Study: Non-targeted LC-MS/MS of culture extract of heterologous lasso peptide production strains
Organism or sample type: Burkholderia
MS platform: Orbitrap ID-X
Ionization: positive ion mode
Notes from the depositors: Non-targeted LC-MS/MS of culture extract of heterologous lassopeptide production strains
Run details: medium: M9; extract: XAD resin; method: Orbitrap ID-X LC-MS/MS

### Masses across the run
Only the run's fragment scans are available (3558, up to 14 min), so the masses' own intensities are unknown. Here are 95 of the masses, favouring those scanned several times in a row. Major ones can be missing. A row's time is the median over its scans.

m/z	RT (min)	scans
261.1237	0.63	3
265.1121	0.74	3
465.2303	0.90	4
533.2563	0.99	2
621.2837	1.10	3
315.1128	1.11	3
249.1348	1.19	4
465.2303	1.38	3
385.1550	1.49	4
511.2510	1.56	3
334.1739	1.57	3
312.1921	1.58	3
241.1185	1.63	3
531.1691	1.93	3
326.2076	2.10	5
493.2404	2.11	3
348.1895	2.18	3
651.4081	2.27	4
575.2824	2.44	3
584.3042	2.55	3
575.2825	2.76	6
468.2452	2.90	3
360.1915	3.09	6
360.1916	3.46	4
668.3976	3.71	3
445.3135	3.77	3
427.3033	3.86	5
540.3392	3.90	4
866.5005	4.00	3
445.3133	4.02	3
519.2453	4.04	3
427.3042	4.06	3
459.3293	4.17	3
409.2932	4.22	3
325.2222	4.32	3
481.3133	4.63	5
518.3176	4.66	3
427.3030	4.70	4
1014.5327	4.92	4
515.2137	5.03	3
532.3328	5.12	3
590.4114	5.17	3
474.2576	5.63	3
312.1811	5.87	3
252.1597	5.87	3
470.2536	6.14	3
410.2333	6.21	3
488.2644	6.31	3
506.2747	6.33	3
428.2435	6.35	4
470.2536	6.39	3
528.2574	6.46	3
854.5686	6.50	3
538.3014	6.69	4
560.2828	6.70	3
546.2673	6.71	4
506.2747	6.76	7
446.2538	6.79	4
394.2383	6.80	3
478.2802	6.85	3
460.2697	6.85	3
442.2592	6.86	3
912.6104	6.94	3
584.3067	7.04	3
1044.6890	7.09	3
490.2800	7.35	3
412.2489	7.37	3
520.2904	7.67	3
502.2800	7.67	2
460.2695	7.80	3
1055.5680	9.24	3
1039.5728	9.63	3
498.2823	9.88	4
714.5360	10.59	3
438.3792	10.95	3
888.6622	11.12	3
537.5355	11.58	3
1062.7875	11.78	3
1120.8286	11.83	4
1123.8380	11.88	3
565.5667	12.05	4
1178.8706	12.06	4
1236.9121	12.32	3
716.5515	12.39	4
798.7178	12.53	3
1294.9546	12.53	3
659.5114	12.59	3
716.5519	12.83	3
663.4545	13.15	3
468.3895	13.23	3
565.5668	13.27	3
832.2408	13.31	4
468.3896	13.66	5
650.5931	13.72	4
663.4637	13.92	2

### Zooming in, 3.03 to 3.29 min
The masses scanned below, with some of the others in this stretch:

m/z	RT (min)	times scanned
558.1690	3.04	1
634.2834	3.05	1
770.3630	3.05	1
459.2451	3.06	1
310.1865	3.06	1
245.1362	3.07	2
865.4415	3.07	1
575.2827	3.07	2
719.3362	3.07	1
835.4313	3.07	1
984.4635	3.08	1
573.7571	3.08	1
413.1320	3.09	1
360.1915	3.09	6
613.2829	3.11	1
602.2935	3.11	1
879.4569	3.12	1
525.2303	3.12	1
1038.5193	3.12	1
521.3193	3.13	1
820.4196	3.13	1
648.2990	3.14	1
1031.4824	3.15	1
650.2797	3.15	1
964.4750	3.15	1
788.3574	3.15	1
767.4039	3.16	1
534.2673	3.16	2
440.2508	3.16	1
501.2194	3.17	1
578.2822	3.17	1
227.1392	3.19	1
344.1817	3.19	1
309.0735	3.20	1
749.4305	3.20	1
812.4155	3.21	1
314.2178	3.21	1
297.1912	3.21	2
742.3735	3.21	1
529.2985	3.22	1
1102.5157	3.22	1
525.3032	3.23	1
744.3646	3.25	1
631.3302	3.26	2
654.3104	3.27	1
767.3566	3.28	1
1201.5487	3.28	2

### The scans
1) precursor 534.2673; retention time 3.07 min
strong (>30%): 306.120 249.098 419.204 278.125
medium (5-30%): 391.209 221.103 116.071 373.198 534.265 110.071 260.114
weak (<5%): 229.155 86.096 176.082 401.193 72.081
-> Likely formula C24H35N7O7 ([M+H]+, ion C24H36N7O7+). Likely class: Polypeptides.
Possible structures for C24H35N7O7 [M+H]+ (probability): CCC(C)C(NC(=O)CNC(=O)C(Cc1cnc[nH]1)NC(=O)C1CCC(=O)N1)C(=O)N1CCCC1C(=O)O (in silico) 7% | CC(C)CC(NC(=O)CNC(=O)C(Cc1cnc[nH]1)NC(=O)C1CCC(=O)N1)C(=O)N1CCCC1C(=O)O (in silico) 3% | other 90%
Assigned peaks: 110.071: C5H8N3+ | 116.071: C5H10NO2+ | 221.103: C10H13N4O2+ | 249.098: C11H13N4O3+ | 260.114: C12H14N5O2+ | 278.125: C12H16N5O3+ | 306.120: C13H16N5O4+ | 373.198: C18H25N6O3+ loss of C6H11NO4 | 391.209: C18H27N6O4+ loss of C6H9NO3 | 419.204: C19H27N6O5+ loss of C5H9NO2 | 534.265: C24H36N7O7+ precursor

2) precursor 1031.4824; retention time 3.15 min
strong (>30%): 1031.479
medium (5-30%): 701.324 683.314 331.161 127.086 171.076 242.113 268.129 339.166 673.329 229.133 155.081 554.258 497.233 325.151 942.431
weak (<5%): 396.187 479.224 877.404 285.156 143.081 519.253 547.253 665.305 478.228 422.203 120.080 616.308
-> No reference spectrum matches. Formula: undetermined. Small ions: 171.076 C7H11N2O3+, 143.081 C6H11N2O2+, 120.080 C8H10N+.

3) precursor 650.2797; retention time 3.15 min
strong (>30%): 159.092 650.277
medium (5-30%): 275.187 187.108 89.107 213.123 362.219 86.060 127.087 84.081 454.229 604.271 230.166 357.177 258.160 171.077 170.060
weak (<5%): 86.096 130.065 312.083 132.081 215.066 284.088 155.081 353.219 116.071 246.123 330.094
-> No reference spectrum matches. Formula: undetermined. Small ions: 171.077 C7H11N2O3+, 159.092 C10H11N2+, 127.087 C6H11N2O+, 89.107 C4H13N2+, 86.060 C4H8NO+, 84.081 C5H10N+.

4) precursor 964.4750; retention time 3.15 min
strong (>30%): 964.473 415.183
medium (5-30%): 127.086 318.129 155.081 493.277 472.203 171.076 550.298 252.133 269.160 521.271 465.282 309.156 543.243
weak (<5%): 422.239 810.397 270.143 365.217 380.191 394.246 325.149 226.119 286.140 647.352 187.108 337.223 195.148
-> Tentative composition C42H66N11O15+. Another ion of the same compound would help confirm this.
Assigned peaks: 127.086: C6H11N2O+ | 155.081: C7H11N2O2+ | 171.076: C7H11N2O3+ | 187.108: C8H15N2O3+ | 226.119: C10H16N3O3+ | 252.133: C12H18N3O3+ | 269.160: C12H21N4O3+ | 286.140: C12H20N3O5+ | 309.156: C14H21N4O4+ | 318.129: C12H20N3O7+ | 365.217: C17H33O8+ | 394.246: C20H28N9+ | 964.473: C42H66N11O15+ precursor

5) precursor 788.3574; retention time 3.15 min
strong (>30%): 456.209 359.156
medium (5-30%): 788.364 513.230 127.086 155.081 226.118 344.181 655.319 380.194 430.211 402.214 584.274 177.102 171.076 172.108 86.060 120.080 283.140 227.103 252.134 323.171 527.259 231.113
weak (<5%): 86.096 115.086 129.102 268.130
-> Tentative composition C35H50N9O12+. Another ion of the same compound would help confirm this.
Assigned peaks: 86.060: C4H8NO+ | 86.096: C5H12N+ | 115.086: C5H11N2O+ | 120.080: C8H10N+ | 127.086: C6H11N2O+ | 129.102: C6H13N2O+ | 155.081: C7H11N2O2+ | 171.076: C7H11N2O3+ | 172.108: C7H14N3O2+ | 177.102: C10H13N2O+ | 226.118: C10H16N3O3+ | 227.103: C10H15N2O4+ | 231.113: C13H15N2O2+ | 252.134: C12H18N3O3+ | 268.130: C13H14N7+ | 283.140: C12H19N4O4+ | 344.181: C15H26N3O6+ | 359.156: C14H23N4O7+ | 513.230: C21H33N6O9+ | 527.259: C25H39N2O10+ | 788.364: C35H50N9O12+ precursor

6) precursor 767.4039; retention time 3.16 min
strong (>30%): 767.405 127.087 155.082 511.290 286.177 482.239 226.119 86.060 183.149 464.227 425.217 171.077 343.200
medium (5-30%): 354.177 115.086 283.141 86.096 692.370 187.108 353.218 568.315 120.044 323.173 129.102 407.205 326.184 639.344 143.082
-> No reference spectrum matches. Formula: undetermined. Precursor loses C2H5NO2 to 692.370. Small ions: 171.077 C7H11N2O3+, 155.082 C7H11N2O2+, 143.082 C6H11N2O2+, 129.102 C6H13N2O+, 127.087 C6H11N2O+, 115.086 C5H11N2O+, 86.096 C5H12N+, 86.060 C4H8NO+.

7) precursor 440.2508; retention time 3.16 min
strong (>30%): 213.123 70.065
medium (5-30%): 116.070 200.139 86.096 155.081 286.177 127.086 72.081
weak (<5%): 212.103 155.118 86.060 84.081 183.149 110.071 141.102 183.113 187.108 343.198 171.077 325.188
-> Likely formula C20H33N5O6 ([M+H]+, ion C20H34N5O6+). Likely class: Polypeptides.
Possible structures for C20H33N5O6 [M+H]+ (probability): CCC(C)C(NC(=O)C(N)CC(N)=O)C(=O)N1CCCC1C(=O)N1CCCC1C(=O)O (in silico) 15% | other 85%
Assigned peaks: 70.065: C4H8N+ | 72.081: C4H10N+ | 86.096: C5H12N+ | 116.070: C5H10NO2+ | 127.086: C6H11N2O+ | 155.081: C7H11N2O2+ | 155.118: C8H15N2O+ | 200.139: C9H18N3O2+ | 212.103: C9H14N3O3+ | 213.123: C10H17N2O3+ | 286.177: C13H24N3O4+ loss of C7H10N2O2

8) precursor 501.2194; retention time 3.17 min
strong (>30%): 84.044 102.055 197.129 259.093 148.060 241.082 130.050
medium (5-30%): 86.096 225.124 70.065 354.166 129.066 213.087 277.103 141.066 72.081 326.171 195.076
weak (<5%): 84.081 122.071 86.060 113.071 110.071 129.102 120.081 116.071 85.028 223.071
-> Likely formula C21H32N4O10 ([M+H]+, ion C21H33N4O10+).
Possible structures for C21H32N4O10 [M+H]+ (probability): CC(C)CC(NC(=O)C1CCC(=O)N1)C(=O)NC(CCC(=O)O)C(=O)NC(CCC(=O)O)C(=O)O (in silico) 13% | CCC(C)C(NC(=O)C1CCC(=O)N1)C(=O)NC(CCC(=O)O)C(=O)NC(CCC(=O)O)C(=O)O (in silico) 5% | other 82%
Assigned peaks: 70.065: C4H8N+ | 72.081: C4H10N+ | 84.044: C4H6NO+ | 86.096: C5H12N+ | 102.055: C4H8NO2+ | 129.066: C5H9N2O2+ | 130.050: C5H8NO3+ | 141.066: C6H9N2O2+ | 148.060: C5H10NO4+ | 195.076: C9H11N2O3+ | 197.129: C10H17N2O2+ | 213.087: C9H13N2O4+ | 225.124: C11H17N2O3+ | 241.082: C10H13N2O5+ | 259.093: C10H15N2O6+ | 277.103: C10H17N2O7+ | 326.171: C15H24N3O5+ loss of C6H9NO5 | 354.166: C16H24N3O6+ loss of C5H9NO4

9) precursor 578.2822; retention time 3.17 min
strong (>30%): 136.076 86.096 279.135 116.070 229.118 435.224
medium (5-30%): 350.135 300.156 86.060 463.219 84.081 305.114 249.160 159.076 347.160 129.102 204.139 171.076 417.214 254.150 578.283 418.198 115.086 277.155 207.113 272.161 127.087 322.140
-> [M+H]+ of C27H39N5O9; a weak lead is CC(C)CC(NC(=O)C(CC(=O)O)NC(=O)C(N)Cc1ccc(O)cc1)C(=O)NC(C)C(=O)N1CCCC1C(=O)O or something close to it. Likely class: Polypeptides.
Assigned peaks: 84.081: C5H10N+ | 86.060: C4H8NO+ | 86.096: C5H12N+ | 115.086: C5H11N2O+ | 116.070: C5H10NO2+ | 127.087: C6H11N2O+ | 129.102: C6H13N2O+ | 136.076: C8H10NO+ | 159.076: C6H11N2O3+ | 171.076: C7H11N2O3+ | 204.139: C13H18NO+ | 207.113: C11H15N2O2+ | 229.118: C10H17N2O4+ | 249.160: C14H21N2O2+ | 254.150: C12H20N3O3+ | 277.155: C15H21N2O3+ | 279.135: C14H19N2O4+ | 300.156: C13H22N3O5+ | 322.140: C15H20N3O5+ | 347.160: C18H23N2O5+ | 350.135: C16H20N3O6+ | 418.198: C21H28N3O6+ loss of C6H12N2O3 | 435.224: C21H31N4O6+ loss of C6H9NO3 | 463.219: C22H31N4O7+ loss of C5H9NO2 | 578.283: C27H40N5O9+ precursor

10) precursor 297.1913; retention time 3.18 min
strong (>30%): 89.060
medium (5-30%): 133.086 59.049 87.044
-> Composition C13H29O7+; not identified further. Likely class: Organooxygen compounds.
Assigned peaks: 59.049: C3H7O+ | 87.044: C4H7O2+ | 89.060: C4H9O2+

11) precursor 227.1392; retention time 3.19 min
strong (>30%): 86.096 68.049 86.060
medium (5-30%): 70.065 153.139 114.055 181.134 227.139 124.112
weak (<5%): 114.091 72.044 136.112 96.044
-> Tentative: cyclo(L-Leu-L-4-Hyp) (C11H18N2O3, [M+H]+), CC(C)CC1NC(=O)C2CC(O)CN2C1=O, or a close isomer. Compound class: Organic acids and derivatives / Carboxylic acids and derivatives.
Assigned peaks: 68.049: C4H6N+ loss of C7H13NO3 | 86.060: C4H8NO+ loss of C7H11NO2 | 86.096: C5H12N+ loss of C6H7NO3 | 114.055: C5H8NO2+ loss of C6H11NO | 114.091: C6H12NO+ loss of C5H7NO2 | 136.112: C9H14N+ loss of C2H5NO3 | 153.139: C9H17N2+ loss of C2H2O3 | 181.134: C10H17N2O+ loss of CH2O2 | 227.139: C11H19N2O3+ precursor

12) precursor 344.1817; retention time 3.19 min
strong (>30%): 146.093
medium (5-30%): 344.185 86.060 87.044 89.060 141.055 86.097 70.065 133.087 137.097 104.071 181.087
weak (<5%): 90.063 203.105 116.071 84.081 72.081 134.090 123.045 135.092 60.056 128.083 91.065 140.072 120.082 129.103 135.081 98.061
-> Likely formula C15H27N3O7 ([M+H-H2O]+, ion C15H26N3O6+). This scan alone may not settle the call.
Assigned peaks: 70.065: C4H8N+ | 86.060: C4H8NO+ | 86.097: C5H12N+ | 87.044: C4H7O2+ | 89.060: C4H9O2+ | 104.071: C4H10NO2+ | 141.055: C7H9O3+ | 344.185: C15H26N3O6+ precursor

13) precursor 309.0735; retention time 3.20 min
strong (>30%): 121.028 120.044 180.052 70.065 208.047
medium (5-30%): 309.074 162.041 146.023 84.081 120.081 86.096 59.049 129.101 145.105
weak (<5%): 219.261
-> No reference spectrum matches. Candidate ion formulas, none certain: C14H9N6O3+ 0.32. Small ions: 162.041 C6H4N5O+, 120.081 C8H10N+, 86.096 C5H12N+, 84.081 C5H10N+, 70.065 C4H8N+, 59.049 C3H7O+.

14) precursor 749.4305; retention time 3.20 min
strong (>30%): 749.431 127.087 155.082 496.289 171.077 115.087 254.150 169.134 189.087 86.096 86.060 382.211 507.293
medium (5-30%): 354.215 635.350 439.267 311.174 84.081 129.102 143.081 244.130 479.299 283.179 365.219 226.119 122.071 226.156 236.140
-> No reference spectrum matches. Formula: undetermined. Small ions: 169.134 C9H17N2O+, 155.082 C7H11N2O2+, 143.081 C6H11N2O2+, 129.102 C6H13N2O+, 127.087 C6H11N2O+, 122.071 C6H8N3+, 115.087 C5H11N2O+, 86.096 C5H12N+, 86.060 C4H8NO+, 84.081 C5H10N+.

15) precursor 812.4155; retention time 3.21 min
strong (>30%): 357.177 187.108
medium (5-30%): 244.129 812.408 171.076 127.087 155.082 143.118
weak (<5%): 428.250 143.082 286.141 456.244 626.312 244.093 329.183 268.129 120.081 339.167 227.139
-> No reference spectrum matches. Formula: undetermined. Small ions: 171.076 C7H11N2O3+, 155.082 C7H11N2O2+, 143.118 C7H15N2O+, 127.087 C6H11N2O+.

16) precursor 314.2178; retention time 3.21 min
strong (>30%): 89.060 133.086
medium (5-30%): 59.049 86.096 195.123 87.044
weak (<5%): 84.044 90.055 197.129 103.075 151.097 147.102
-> Likely formula C13H28O7 ([M+NH4]+, ion C13H32NO7+). Likely class: Organooxygen compounds.
Assigned peaks: 59.049: C3H7O+ | 87.044: C4H7O2+ | 89.060: C4H9O2+ | 195.123: C8H19O5+ loss of C5H13NO2

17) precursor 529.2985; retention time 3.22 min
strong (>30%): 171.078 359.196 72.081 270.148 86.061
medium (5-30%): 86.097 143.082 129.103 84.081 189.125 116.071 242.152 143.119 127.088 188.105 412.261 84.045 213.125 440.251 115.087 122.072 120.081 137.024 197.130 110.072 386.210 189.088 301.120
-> Likely formula C23H40N6O8 ([M+H]+, ion C23H41N6O8+). Likely class: Carboxylic acids and derivatives.
Assigned peaks: 72.081: C4H10N+ | 84.045: C4H6NO+ | 84.081: C5H10N+ | 86.061: C4H8NO+ | 86.097: C5H12N+ | 110.072: C5H8N3+ | 115.087: C5H11N2O+ | 116.071: C5H10NO2+ | 120.081: C8H10N+ | 122.072: C6H8N3+ | 189.088: C8H9N6+ | 189.125: C11H15N3+• | 242.152: C14H18N4+• | 270.148: C17H20NO2+ | 359.196: C20H27N2O4+

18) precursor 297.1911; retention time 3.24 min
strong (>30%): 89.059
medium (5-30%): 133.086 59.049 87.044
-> Elutes with scan 16, and together they fit one molecule, C13H28O7, as [M+NH4]+ there and [M+H]+ here. The ion is then C13H29O7+.
Assigned peaks: 59.049: C3H7O+ | 87.044: C4H7O2+ | 89.059: C4H9O2+

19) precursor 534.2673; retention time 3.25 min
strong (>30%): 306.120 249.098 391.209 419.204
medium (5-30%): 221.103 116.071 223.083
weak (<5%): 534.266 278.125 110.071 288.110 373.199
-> Likely formula C24H35N7O7 ([M+H]+, ion C24H36N7O7+).
Possible structures for C24H35N7O7 [M+H]+ (probability): CCC(C)C(NC(=O)CNC(=O)C(Cc1cnc[nH]1)NC(=O)C1CCC(=O)N1)C(=O)N1CCCC1C(=O)O (in silico) 7% | CC(C)CC(NC(=O)CNC(=O)C(Cc1cnc[nH]1)NC(=O)C1CCC(=O)N1)C(=O)N1CCCC1C(=O)O (in silico) 3% | other 90%
Assigned peaks: 116.071: C5H10NO2+ | 221.103: C10H13N4O2+ | 223.083: C9H11N4O3+ | 249.098: C11H13N4O3+ | 278.125: C12H16N5O3+ | 306.120: C13H16N5O4+ | 391.209: C18H27N6O4+ loss of C6H9NO3 | 419.204: C19H27N6O5+ loss of C5H9NO2 | 534.266: C24H36N7O7+ precursor

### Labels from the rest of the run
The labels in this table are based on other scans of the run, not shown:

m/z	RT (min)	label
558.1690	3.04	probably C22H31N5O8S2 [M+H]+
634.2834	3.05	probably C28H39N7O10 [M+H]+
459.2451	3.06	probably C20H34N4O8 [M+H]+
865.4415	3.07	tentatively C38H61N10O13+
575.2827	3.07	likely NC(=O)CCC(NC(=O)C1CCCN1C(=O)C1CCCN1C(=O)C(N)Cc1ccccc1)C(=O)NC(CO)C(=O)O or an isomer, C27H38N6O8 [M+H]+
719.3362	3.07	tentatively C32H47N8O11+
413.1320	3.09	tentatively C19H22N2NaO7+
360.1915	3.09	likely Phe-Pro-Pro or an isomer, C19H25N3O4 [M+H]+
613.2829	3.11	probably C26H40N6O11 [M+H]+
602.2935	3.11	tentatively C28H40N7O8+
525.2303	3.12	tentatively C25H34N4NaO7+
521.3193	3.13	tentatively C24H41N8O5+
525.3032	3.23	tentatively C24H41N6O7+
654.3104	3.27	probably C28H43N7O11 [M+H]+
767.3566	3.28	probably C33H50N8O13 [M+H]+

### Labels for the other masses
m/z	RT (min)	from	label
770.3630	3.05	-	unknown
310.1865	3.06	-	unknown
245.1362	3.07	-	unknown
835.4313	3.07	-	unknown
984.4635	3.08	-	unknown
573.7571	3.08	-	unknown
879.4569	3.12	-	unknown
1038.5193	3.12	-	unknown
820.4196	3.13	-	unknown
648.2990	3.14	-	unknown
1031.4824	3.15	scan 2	unknown
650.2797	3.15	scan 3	unknown
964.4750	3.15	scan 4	tentatively C42H66N11O15+
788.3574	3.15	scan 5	tentatively C35H50N9O12+
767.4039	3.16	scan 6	unknown
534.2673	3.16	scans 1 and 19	probably C24H35N7O7 [M+H]+
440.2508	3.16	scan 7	probably C20H33N5O6 [M+H]+
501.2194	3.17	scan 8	probably C21H32N4O10 [M+H]+
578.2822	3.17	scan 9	tentatively CC(C)CC(NC(=O)C(CC(=O)O)NC(=O)C(N)Cc1ccc(O)cc1)C(=O)NC(C)C(=O)N1CCCC1C(=O)O or an isomer, C27H39N5O9 [M+H]+
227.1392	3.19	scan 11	tentatively cyclo(L-Leu-L-4-Hyp) or an isomer, C11H18N2O3 [M+H]+
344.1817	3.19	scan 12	probably C15H27N3O7 [M+H-H2O]+
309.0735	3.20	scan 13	unknown
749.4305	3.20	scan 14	unknown
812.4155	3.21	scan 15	unknown
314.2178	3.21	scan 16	probably C13H28O7 [M+NH4]+
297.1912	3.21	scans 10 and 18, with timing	probably [M+H]+ of the molecule that gives 314.2178 (C13H28O7)
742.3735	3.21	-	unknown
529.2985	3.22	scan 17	probably C23H40N6O8 [M+H]+
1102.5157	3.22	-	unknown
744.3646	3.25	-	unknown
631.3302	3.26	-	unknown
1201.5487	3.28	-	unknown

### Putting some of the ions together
- At 3.21 min, 2 masses probably come from one molecule, C13H28O7: 314.2178 [M+NH4]+ and 297.1912 [M+H]+.